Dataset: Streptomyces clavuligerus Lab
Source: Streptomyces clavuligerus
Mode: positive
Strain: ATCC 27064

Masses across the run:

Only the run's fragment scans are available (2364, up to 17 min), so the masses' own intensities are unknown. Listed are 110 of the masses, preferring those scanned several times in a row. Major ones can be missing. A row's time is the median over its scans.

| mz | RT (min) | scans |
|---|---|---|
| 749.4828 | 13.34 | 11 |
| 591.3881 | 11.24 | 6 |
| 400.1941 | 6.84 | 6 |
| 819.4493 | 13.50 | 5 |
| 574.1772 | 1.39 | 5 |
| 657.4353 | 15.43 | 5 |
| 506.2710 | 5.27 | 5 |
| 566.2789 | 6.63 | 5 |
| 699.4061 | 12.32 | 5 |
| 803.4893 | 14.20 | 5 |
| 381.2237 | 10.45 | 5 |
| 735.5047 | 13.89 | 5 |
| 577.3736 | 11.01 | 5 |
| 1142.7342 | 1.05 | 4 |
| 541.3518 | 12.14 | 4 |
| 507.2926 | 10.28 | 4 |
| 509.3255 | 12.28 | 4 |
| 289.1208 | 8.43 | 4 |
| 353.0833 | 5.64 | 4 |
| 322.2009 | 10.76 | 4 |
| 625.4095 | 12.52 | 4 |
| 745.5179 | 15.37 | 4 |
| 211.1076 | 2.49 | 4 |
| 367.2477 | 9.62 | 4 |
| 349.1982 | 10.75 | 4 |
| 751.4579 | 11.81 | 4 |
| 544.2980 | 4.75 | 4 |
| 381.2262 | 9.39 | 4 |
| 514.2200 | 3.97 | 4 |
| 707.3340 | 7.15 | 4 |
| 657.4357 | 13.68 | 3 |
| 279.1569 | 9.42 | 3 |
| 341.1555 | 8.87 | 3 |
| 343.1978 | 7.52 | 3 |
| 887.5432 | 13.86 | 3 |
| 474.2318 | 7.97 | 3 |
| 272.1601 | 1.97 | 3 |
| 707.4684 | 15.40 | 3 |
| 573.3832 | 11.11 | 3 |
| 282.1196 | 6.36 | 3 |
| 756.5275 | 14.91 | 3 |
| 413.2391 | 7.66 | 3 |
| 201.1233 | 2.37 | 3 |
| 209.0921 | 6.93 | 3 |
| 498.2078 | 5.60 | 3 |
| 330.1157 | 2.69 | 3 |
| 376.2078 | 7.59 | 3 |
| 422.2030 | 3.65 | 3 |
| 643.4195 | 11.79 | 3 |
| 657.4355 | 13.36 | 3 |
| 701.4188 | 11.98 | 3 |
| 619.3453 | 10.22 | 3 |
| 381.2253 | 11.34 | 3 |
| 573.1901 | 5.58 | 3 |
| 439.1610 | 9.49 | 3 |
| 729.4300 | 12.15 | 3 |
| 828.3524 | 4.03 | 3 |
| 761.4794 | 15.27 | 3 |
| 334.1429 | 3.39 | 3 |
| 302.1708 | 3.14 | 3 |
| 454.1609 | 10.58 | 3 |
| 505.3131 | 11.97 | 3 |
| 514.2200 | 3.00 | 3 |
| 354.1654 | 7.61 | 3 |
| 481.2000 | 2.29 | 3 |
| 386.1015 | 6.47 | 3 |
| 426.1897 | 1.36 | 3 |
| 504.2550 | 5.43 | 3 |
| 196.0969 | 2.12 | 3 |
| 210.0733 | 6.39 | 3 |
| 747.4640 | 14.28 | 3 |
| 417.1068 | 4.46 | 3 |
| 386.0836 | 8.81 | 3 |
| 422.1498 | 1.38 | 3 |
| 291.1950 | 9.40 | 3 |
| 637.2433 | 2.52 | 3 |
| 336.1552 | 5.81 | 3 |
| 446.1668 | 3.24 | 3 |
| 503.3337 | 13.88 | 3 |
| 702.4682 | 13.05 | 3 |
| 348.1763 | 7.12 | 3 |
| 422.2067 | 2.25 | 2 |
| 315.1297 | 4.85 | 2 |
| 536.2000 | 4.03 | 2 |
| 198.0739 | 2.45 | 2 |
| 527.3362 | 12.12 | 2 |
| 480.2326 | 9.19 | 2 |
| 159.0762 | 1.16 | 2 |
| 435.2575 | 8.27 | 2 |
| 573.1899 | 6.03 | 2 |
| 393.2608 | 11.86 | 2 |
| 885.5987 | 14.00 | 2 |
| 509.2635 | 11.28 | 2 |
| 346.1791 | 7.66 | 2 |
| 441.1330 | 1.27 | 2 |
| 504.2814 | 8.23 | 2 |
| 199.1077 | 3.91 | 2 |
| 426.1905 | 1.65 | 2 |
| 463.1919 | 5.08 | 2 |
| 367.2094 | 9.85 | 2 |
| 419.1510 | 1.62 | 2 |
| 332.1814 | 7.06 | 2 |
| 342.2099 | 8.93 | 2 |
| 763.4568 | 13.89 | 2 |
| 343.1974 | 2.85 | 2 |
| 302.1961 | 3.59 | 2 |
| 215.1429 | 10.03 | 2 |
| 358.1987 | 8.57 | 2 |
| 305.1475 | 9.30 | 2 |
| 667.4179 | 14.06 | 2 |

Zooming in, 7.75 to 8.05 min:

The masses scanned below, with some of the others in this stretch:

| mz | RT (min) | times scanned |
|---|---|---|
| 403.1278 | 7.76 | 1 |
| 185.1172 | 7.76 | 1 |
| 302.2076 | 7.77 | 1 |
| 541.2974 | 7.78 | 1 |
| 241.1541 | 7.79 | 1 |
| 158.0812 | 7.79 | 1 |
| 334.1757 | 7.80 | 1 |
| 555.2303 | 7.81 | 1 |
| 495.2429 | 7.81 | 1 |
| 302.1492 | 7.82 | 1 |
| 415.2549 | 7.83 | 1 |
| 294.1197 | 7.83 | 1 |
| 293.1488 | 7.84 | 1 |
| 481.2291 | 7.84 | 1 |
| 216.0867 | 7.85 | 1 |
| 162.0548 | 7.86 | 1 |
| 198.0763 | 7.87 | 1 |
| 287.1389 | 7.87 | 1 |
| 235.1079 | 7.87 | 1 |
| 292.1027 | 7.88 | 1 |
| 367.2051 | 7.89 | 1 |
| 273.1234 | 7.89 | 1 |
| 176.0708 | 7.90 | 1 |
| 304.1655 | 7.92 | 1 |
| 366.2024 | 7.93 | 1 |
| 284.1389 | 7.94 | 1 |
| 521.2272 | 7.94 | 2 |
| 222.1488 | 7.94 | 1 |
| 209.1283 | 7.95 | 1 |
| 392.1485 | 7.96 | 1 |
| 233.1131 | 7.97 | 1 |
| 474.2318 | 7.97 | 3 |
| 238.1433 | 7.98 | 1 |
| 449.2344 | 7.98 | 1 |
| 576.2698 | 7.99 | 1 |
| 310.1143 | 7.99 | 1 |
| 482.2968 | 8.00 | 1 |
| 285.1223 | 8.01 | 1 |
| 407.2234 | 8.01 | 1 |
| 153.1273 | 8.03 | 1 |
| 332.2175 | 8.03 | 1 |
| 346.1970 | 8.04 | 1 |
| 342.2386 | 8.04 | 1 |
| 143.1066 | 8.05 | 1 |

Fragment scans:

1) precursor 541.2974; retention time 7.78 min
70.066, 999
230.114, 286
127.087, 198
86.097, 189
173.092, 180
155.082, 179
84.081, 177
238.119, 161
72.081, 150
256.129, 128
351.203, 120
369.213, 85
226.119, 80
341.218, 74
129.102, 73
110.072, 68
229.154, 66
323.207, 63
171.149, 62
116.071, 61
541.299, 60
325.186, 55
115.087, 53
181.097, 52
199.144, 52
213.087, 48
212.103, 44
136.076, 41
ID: Best ion formula, uncertain: C24H41N6O8+. Confidence 0.59.
Peak assignments:
70.066 = C4H8N+
72.081 = C4H10N+
84.081 = C5H10N+
86.097 = C5H12N+
110.072 = C5H8N3+
115.087 = C5H11N2O+
116.071 = C5H10NO2+
127.087 = C6H11N2O+
129.102 = C6H13N2O+
136.076 = C8H10NO+
155.082 = C7H11N2O2+
171.149 = C9H19N2O+
173.092 = C7H13N2O3+
181.097 = C9H13N2O2+
199.144 = C10H19N2O2+
212.103 = C9H14N3O3+
213.087 = C9H13N2O4+
226.119 = C10H16N3O3+
229.154 = C11H21N2O3+
230.114 = C9H16N3O4+
238.119 = C11H16N3O3+
256.129 = C11H18N3O4+
369.213 = C17H29N4O5+ loss of C7H12N2O3
541.299 = C24H41N6O8+ (precursor)

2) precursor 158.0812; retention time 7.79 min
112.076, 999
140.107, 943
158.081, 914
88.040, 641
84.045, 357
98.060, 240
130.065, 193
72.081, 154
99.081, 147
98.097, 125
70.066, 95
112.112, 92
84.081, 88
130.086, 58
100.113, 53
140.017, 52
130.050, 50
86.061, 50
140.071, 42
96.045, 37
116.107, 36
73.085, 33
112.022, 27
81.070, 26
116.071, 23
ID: Likely formula C7H11NO3 ([M+H]+, ion C7H12NO3+). Confidence 0.84.
Peak assignments:
70.066 = C4H8N+ loss of C3H4O3
72.081 = C4H10N+ loss of C3H2O3
84.045 = C4H6NO+ loss of C3H6O2
84.081 = C5H10N+ loss of C2H2O3
86.061 = C4H8NO+ loss of C3H4O2
88.040 = C3H6NO2+ loss of C4H6O
98.060 = C5H8NO+ loss of C2H4O2
99.081 = C6H11O+ loss of CHNO2
112.076 = C6H10NO+ loss of CH2O2
130.050 = C5H8NO3+ loss of C2H4
130.086 = C6H12NO2+ loss of CO
140.071 = C7H10NO2+ loss of H2O
158.081 = C7H12NO3+ (precursor)

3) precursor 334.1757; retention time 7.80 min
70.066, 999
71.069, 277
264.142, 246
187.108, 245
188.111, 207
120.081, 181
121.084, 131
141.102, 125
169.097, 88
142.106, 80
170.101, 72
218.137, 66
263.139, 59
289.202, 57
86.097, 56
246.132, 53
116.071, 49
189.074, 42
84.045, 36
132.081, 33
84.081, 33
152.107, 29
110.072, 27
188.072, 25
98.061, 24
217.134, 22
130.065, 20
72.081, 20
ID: Likely formula C17H23N3O4 ([M+H]+, ion C17H24N3O4+). Confidence 0.97.
Peak assignments:
70.066 = C4H8N+
86.097 = C5H12N+
116.071 = C5H10NO2+
120.081 = C8H10N+
141.102 = C7H13N2O+ loss of C10H11NO3
169.097 = C8H13N2O2+ loss of C9H11NO2
187.108 = C8H15N2O3+ loss of C9H9NO
263.139 = C14H19N2O3+ loss of C3H5NO

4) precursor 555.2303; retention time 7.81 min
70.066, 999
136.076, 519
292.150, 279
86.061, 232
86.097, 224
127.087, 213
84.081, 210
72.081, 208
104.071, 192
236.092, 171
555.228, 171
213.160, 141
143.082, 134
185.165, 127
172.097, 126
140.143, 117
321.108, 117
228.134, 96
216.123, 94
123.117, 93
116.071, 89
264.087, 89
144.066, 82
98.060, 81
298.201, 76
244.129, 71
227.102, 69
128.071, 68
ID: Small ions: 172.097 C8H14NO3+, 144.066 C6H10NO3+, 143.082 C6H11N2O2+, 140.143 C9H18N+, 136.076 C8H10NO+, 128.071 C6H10NO2+, 127.087 C6H11N2O+, 123.117 C9H15+, 116.071 C5H10NO2+, 104.071 C4H10NO2+, 98.060 C5H8NO+, 86.097 C5H12N+, 86.061 C4H8NO+, 84.081 C5H10N+. Possible markers: 136.076 (tyrosine immonium), 86.097 (leucine or isoleucine immonium), 84.081 (lysine or pipecolate immonium).

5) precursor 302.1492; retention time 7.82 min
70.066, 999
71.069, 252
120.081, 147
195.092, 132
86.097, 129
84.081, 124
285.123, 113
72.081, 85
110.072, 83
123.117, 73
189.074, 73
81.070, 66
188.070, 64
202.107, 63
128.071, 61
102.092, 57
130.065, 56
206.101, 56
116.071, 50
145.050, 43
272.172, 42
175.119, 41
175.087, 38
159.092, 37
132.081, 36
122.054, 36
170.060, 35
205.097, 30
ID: Best ion formula, uncertain: C16H20N3O3+. Another ion of the same compound would help confirm this. Confidence 0.71.
Peak assignments:
70.066 = C4H8N+
72.081 = C4H10N+
81.070 = C6H9+
84.081 = C5H10N+
86.097 = C5H12N+
102.092 = C5H12NO+
110.072 = C5H8N3+ loss of C11H12O3
116.071 = C5H10NO2+ loss of C11H10N2O
120.081 = C8H10N+ loss of C8H10N2O3
123.117 = C9H15+ loss of C7H5N3O3
128.071 = C6H10NO2+ loss of C10H10N2O
130.065 = C9H8N+ loss of C7H12N2O3
188.070 = C11H10NO2+ loss of C5H10N2O
195.092 = C13H11N2+ loss of C3H9NO3
285.123 = C16H17N2O3+ loss of NH3

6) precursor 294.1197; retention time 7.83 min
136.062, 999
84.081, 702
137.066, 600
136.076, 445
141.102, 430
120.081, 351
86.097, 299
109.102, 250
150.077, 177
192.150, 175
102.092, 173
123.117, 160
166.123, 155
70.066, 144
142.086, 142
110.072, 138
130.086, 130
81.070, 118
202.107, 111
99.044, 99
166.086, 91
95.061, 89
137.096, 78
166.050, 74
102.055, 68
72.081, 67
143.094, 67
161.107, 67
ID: Small ions: 161.107 C10H13N2+, 150.077 C6H8N5+, 142.086 C7H12NO2+, 141.102 C7H13N2O+, 137.096 C9H13O+, 136.062 C5H6N5+, 130.086 C6H12NO2+, 123.117 C9H15+, 120.081 C8H10N+, 110.072 C5H8N3+, 109.102 C8H13+, 102.092 C5H12NO+, 102.055 C4H8NO2+, 99.044 C5H7O2+, 95.061 C5H7N2+, 86.097 C5H12N+, 84.081 C5H10N+, 81.070 C6H9+, 72.081 C4H10N+. Possible markers: 136.062 (protonated adenine), 120.081 (phenylalanine immonium), 86.097 (leucine or isoleucine immonium).

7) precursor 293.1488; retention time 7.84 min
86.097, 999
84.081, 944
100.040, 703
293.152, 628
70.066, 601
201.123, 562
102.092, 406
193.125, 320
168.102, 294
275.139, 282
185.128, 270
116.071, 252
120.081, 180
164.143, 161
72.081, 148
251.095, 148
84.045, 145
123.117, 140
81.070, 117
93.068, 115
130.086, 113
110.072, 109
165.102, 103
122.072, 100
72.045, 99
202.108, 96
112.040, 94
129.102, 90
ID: Neutral losses: H2O to 275.139. Formula candidates: C15H21N2O4+, score 0.85. If right, neutral C15H20N2O4, [M+H]+. Assuming C15H21N2O4+: fragments: 275.139 C15H19N2O3+, 202.108 C9H16NO4+, 201.123 C9H17N2O3+, 185.128 C9H17N2O2+, 168.102 C9H14NO2+, 165.102 C9H13N2O+, 164.143 C11H18N+, 130.086 C6H12NO2+, 129.102 C6H13N2O+, 123.117 C9H15+, 120.081 C8H10N+, 116.071 C5H10NO2+, 112.040 C5H6NO2+, 102.092 C5H12NO+, 100.040 C4H6NO2+, 86.097 C5H12N+, 84.081 C5H10N+, 84.045 C4H6NO+, 81.070 C6H9+, 72.081 C4H10N+, 72.045 C3H6NO+, 70.066 C4H8N+.

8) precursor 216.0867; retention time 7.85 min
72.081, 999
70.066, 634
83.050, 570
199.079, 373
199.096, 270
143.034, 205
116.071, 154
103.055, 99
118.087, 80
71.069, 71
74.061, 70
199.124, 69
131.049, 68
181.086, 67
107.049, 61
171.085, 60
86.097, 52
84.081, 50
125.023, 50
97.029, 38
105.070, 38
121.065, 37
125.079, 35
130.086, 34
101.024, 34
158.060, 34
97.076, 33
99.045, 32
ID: Best ion formula, uncertain: C9H14NO5+. Confidence 0.68.
Peak assignments:
70.066 = C4H8N+ loss of C5H6O5
72.081 = C4H10N+ loss of C5H4O5
74.061 = C3H8NO+ loss of C6H6O4
83.050 = C5H7O+ loss of C4H7NO4
84.081 = C5H10N+ loss of C4H4O5
86.097 = C5H12N+ loss of C4H2O5
103.055 = C8H7+
107.049 = C7H7O+ loss of C2H7NO4
116.071 = C5H10NO2+ loss of C4H4O3
118.087 = C5H12NO2+ loss of C4H2O3
125.023 = C6H5O3+ loss of C3H9NO2
143.034 = C6H7O4+ loss of C3H7NO
Possible structures for C9H13NO5 [M+H]+ (probability):
7% Succinyl-L-proline, O=C(O)CCC(=O)N1CCCC1C(=O)O
4% CC(C)C1NC(=O)COC(=O)COC1=O (in silico)
89% something else

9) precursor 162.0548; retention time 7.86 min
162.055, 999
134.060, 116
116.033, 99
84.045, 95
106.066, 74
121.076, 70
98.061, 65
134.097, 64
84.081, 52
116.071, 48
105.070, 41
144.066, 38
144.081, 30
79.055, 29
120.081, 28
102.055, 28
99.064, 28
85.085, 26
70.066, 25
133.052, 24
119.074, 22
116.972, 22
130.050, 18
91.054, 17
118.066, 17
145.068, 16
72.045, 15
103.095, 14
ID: Likely formula C9H7NO2 ([M+H]+, ion C9H8NO2+).

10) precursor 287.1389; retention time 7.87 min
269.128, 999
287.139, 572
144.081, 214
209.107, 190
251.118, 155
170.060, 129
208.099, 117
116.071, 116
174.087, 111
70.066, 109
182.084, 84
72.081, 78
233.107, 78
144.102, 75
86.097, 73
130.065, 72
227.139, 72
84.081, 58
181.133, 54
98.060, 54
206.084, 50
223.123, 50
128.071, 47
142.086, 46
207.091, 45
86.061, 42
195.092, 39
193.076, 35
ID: Likely formula C16H18N2O3 ([M+H]+, ion C16H19N2O3+). Confidence 0.96.
Peak assignments:
70.066 = C4H8N+
72.081 = C4H10N+
84.081 = C5H10N+
86.061 = C4H8NO+
86.097 = C5H12N+
98.060 = C5H8NO+ loss of C11H11NO2
116.071 = C5H10NO2+ loss of C11H9NO
128.071 = C6H10NO2+ loss of C10H9NO
130.065 = C9H8N+ loss of C7H11NO3
142.086 = C7H12NO2+ loss of C9H7NO
144.081 = C10H10N+ loss of C6H9NO3
144.102 = C7H14NO2+ loss of C9H5NO
170.060 = C11H8NO+ loss of C5H11NO2
207.091 = C14H11N2+
208.099 = C14H12N2+•
209.107 = C14H13N2+ loss of C2H6O3
223.123 = C15H15N2+ loss of CH2O2 + H2O
233.107 = C16H13N2+ loss of 3 H2O
251.118 = C16H15N2O+ loss of 2 H2O
269.128 = C16H17N2O2+ loss of H2O
287.139 = C16H19N2O3+ (precursor)

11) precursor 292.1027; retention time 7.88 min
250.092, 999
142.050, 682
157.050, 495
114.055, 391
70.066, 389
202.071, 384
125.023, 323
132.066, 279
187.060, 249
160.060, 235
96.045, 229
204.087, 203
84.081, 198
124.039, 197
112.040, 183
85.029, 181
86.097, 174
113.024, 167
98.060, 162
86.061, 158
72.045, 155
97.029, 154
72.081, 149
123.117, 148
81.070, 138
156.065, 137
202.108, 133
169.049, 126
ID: The ion is C11H18NO8+. Confidence 1.00.
Peak assignments:
70.066 = C4H8N+
72.045 = C3H6NO+
72.081 = C4H10N+
81.070 = C6H9+
84.081 = C5H10N+
85.029 = C4H5O2+
86.061 = C4H8NO+
86.097 = C5H12N+
96.045 = C5H6NO+ loss of C6H12O7
97.029 = C5H5O2+ loss of C6H13NO6
98.060 = C5H8NO+ loss of C6H10O7
112.040 = C5H6NO2+ loss of C6H12O6
113.024 = C5H5O3+ loss of C6H13NO5
114.055 = C5H8NO2+ loss of C6H10O6
123.117 = C9H15+ loss of C2H3NO8
124.039 = C6H6NO2+ loss of C5H12O6
125.023 = C6H5O3+ loss of C5H13NO5
132.066 = C5H10NO3+ loss of C6H8O5
142.050 = C6H8NO3+ loss of C5H10O5
156.065 = C7H10NO3+ loss of C4H8O5
157.050 = C7H9O4+ loss of C4H9NO4
160.060 = C6H10NO4+ loss of C5H8O4
169.049 = C8H9O4+ loss of C3H9NO4
187.060 = C8H11O5+ loss of C3H7NO3
202.071 = C8H12NO5+ loss of C3H6O3
202.108 = C9H16NO4+ loss of C2H2O4
204.087 = C8H14NO5+ loss of C3H4O3
250.092 = C9H16NO7+ loss of C2H2O

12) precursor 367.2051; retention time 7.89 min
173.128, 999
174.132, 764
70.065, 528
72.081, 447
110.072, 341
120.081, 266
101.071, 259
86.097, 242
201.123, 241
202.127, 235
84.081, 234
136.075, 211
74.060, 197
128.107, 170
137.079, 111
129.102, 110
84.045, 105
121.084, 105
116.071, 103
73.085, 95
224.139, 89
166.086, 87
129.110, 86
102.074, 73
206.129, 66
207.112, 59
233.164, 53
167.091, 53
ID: Small ions: 173.128 C8H17N2O2+, 128.107 C7H14NO+, 120.081 C8H10N+, 116.071 C5H10NO2+, 110.072 C5H8N3+, 101.071 C4H9N2O+, 86.097 C5H12N+, 84.081 C5H10N+, 84.045 C4H6NO+, 74.060 C3H8NO+, 72.081 C4H10N+, 70.065 C4H8N+. Possible markers: 120.081 (phenylalanine immonium), 110.072 (histidine immonium), 86.097 (leucine or isoleucine immonium).

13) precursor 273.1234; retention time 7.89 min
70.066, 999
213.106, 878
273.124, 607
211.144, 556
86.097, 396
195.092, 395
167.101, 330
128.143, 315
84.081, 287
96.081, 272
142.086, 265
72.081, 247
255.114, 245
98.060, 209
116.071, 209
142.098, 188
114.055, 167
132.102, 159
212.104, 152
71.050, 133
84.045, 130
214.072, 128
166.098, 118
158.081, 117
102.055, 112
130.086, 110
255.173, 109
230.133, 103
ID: Best ion formula, uncertain: C15H17N2O3+. Confidence 0.61.
Peak assignments:
70.066 = C4H8N+
71.050 = C4H7O+
72.081 = C4H10N+
84.045 = C4H6NO+ loss of C11H11NO2
84.081 = C5H10N+ loss of C10H7NO3
86.097 = C5H12N+ loss of C10H5NO3
96.081 = C6H10N+ loss of C9H7NO3
98.060 = C5H8NO+ loss of C10H9NO2
102.055 = C4H8NO2+ loss of C11H9NO
114.055 = C5H8NO2+ loss of C10H9NO
116.071 = C5H10NO2+ loss of C10H7NO
130.086 = C6H12NO2+ loss of C9H5NO
142.086 = C7H12NO2+ loss of C8H5NO
158.081 = C7H12NO3+ loss of C8H5N
195.092 = C13H11N2+ loss of C2H6O3
273.124 = C15H17N2O3+ (precursor)

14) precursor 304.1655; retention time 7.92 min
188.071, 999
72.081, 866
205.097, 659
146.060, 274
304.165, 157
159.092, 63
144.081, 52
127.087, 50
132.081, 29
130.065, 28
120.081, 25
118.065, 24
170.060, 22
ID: Level 2: Val-trp | C16H21N3O3 | [M+H]+ | CC(C)C(N)C(=O)NC(Cc1c[nH]c2ccccc12)C(=O)O. Compound class: Carboxylic acids and derivatives.
Peak assignments:
72.081 = C4H10N+ valine immonium
120.081 = C8H10N+ loss of C8H12N2O3
127.087 = C6H11N2O+ loss of C10H11NO2
130.065 = C9H8N+ indolylmethyl (quinolinium)
132.081 = C9H10N+ (piece *Cc1c[nH]c2ccccc12)
144.081 = C10H10N+ loss of C6H12N2O3
146.060 = C9H8NO+ loss of C7H14N2O2
159.092 = C10H11N2+ tryptophan immonium
170.060 = C11H8NO+ loss of C5H14N2O2
188.071 = C11H10NO2+ (piece *C(Cc1c[nH]c2ccccc12)C(=O)O)
205.097 = C11H13N2O2+ (piece *NC(Cc1c[nH]c2ccccc12)C(=O)O)
304.165 = C16H22N3O3+ (precursor)

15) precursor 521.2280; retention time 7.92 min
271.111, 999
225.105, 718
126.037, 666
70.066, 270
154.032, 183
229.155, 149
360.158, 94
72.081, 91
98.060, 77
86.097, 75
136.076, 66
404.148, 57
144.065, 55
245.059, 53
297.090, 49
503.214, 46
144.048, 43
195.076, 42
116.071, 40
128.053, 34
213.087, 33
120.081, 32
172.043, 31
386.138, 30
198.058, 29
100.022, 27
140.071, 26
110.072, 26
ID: Small ions: 144.065 C6H10NO3+, 136.076 C8H10NO+, 98.060 C5H8NO+, 86.097 C5H12N+. Formula candidates: C21H37N4O9S+, score 0.09.

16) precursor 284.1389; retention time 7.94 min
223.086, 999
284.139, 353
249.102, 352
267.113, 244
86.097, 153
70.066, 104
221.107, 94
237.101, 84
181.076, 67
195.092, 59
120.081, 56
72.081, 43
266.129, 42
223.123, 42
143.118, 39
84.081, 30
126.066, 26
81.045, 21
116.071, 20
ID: The ion is C16H18N3O2+. Confidence 1.00.
Peak assignments:
70.066 = C4H8N+
72.081 = C4H10N+
86.097 = C5H12N+ loss of C11H6N2O2
120.081 = C8H10N+ loss of C8H8N2O2
181.076 = C12H9N2+ loss of C4H9NO2
195.092 = C13H11N2+ loss of C3H7NO2
221.107 = C15H13N2+ loss of CH5NO2
223.086 = C14H11N2O+ loss of C2H7NO
223.123 = C15H15N2+ loss of CH3NO2
249.102 = C16H13N2O+ loss of H2O + NH3
266.129 = C16H16N3O+ loss of H2O
267.113 = C16H15N2O2+ loss of NH3
284.139 = C16H18N3O2+ (precursor)

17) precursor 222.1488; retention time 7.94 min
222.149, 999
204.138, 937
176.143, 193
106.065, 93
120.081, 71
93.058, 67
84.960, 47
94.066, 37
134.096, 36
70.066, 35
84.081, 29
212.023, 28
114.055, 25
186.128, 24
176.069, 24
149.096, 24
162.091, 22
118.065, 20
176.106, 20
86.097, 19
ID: The ion is C13H20NO2+. Confidence 1.00.
Peak assignments:
106.065 = C7H8N+ loss of C6H12O2
120.081 = C8H10N+ loss of C5H10O2
176.143 = C12H18N+ loss of CH2O2
204.138 = C13H18NO+ loss of H2O
222.149 = C13H20NO2+ (precursor)

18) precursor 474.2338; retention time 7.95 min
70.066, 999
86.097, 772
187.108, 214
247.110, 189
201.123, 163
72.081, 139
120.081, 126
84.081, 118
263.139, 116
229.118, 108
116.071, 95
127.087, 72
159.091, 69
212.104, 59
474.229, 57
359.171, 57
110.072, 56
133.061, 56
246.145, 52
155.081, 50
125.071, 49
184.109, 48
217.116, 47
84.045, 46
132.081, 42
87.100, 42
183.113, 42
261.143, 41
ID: Small ions: 159.091 C10H11N2+, 155.081 C7H11N2O2+, 127.087 C6H11N2O+, 120.081 C8H10N+, 116.071 C5H10NO2+, 110.072 C5H8N3+, 86.097 C5H12N+, 84.081 C5H10N+. Possible markers: 86.097 (leucine or isoleucine immonium).

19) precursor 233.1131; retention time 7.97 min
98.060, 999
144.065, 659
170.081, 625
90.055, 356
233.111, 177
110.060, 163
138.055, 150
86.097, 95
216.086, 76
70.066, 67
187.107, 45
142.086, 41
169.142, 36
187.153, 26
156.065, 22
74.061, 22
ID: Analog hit: Gamma-Glutamylalanine | CC(NC(=O)CCC(N)C(=O)O)C(=O)O | [M+H]+ | delta +14.0157 | +CH2. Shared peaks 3, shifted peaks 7. So [M+H]+ of C9H16N2O5. The scaffold is a hypothesis.
Peak assignments:
70.066 = C4H8N+ loss of C5H9NO5
90.055 = C3H8NO2+ loss of C6H9NO3
98.060 = C5H8NO+ loss of C4H9NO4
110.060 = C6H8NO+ loss of C3H9NO4
142.086 = C7H12NO2+ loss of C2H5NO3
144.065 = C6H10NO3+ loss of C3H7NO2
156.065 = C7H10NO3+ loss of C2H7NO2
170.081 = C8H12NO3+ loss of CH5NO2
187.107 = C8H15N2O3+ loss of CH2O2
216.086 = C9H14NO5+ loss of NH3
233.111 = C9H17N2O5+ (precursor)

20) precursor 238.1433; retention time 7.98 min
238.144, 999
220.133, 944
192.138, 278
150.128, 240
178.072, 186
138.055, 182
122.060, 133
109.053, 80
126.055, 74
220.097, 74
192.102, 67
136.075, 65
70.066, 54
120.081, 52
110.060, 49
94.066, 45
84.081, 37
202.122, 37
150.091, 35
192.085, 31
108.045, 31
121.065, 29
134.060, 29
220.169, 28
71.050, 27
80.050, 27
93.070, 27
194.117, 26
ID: Likely formula C13H19NO3 ([M+H]+, ion C13H20NO3+). Confidence 0.92.
Peak assignments:
70.066 = C4H8N+ loss of C9H12O3
94.066 = C6H8N+ loss of C7H12O3
110.060 = C6H8NO+ loss of C7H12O2
120.081 = C8H10N+ loss of C5H10O3
122.060 = C7H8NO+ loss of C6H12O2
126.055 = C6H8NO2+ loss of C7H12O
136.075 = C8H10NO+ loss of C5H10O2
138.055 = C7H8NO2+ loss of C6H12O
150.128 = C10H16N+ loss of C3H4O3
192.102 = C11H14NO2+ loss of C2H6O
192.138 = C12H18NO+ loss of CH2O2
220.133 = C13H18NO2+ loss of H2O
238.144 = C13H20NO3+ (precursor)

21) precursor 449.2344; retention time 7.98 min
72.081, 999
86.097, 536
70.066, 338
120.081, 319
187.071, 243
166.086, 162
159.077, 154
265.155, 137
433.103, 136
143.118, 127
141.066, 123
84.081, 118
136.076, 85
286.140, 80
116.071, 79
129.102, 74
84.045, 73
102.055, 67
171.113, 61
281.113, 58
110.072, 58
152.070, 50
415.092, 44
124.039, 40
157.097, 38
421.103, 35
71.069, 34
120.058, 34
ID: Small ions: 171.113 C8H15N2O2+, 159.077 C6H11N2O3+, 143.118 C7H15N2O+, 141.066 C6H9N2O2+, 136.076 C8H10NO+, 129.102 C6H13N2O+, 120.081 C8H10N+, 116.071 C5H10NO2+, 110.072 C5H8N3+, 102.055 C4H8NO2+, 86.097 C5H12N+, 84.081 C5H10N+, 84.045 C4H6NO+. Possible markers: 120.081 (phenylalanine immonium), 86.097 (leucine or isoleucine immonium).

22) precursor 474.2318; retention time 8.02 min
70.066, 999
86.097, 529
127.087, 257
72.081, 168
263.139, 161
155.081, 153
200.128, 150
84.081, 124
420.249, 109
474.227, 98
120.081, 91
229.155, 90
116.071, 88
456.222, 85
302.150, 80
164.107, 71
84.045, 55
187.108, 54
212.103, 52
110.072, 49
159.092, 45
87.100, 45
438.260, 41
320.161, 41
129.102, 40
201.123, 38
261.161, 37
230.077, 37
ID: Small ions: 164.107 C10H14NO+, 155.081 C7H11N2O2+, 127.087 C6H11N2O+, 120.081 C8H10N+, 116.071 C5H10NO2+, 86.097 C5H12N+, 84.081 C5H10N+, 84.045 C4H6NO+. Possible markers: 86.097 (leucine or isoleucine immonium).

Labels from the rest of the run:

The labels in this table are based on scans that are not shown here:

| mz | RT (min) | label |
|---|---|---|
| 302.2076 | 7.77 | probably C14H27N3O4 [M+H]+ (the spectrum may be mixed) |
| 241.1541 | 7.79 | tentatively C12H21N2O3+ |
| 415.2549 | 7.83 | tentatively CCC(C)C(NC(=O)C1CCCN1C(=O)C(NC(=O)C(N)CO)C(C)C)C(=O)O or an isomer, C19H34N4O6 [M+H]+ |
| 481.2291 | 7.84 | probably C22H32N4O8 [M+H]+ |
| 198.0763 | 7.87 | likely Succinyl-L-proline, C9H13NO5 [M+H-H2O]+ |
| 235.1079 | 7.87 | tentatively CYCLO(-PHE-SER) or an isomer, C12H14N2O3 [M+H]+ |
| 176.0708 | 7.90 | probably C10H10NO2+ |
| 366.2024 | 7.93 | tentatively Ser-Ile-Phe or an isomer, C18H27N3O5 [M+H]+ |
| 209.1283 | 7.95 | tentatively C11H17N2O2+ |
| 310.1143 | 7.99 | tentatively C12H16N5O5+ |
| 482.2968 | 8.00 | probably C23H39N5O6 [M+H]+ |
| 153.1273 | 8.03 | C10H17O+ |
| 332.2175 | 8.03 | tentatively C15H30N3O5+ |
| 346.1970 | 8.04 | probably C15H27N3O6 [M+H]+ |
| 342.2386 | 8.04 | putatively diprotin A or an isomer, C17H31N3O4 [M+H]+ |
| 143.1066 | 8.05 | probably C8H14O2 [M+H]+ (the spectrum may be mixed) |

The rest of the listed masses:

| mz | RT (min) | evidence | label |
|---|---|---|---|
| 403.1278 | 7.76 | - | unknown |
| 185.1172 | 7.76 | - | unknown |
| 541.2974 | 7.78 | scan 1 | tentatively C24H41N6O8+ |
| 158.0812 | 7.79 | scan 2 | probably C7H11NO3 [M+H]+ |
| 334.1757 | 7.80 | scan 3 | probably C17H23N3O4 [M+H]+ |
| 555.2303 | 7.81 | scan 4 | unknown |
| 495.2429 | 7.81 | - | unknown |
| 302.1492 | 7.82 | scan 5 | tentatively C16H20N3O3+ |
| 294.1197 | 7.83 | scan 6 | unknown |
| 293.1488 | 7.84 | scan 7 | unknown |
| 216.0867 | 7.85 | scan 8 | tentatively C9H14NO5+ |
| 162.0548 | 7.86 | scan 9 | probably C9H7NO2 [M+H]+ |
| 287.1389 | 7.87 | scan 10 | probably C16H18N2O3 [M+H]+ |
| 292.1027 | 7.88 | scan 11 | C11H18NO8+ |
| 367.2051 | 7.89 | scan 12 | unknown |
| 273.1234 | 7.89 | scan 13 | tentatively C15H17N2O3+ |
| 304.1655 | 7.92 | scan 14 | putatively Val-trp, C16H21N3O3 [M+H]+ |
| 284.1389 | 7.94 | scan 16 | C16H18N3O2+ |
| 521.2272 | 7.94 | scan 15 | unknown |
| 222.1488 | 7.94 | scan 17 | C13H20NO2+ |
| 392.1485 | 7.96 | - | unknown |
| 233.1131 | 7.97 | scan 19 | probably C9H16N2O5 [M+H]+ |
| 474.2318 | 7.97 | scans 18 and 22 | unknown |
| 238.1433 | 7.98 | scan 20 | probably C13H19NO3 [M+H]+ |
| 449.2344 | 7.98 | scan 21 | unknown |
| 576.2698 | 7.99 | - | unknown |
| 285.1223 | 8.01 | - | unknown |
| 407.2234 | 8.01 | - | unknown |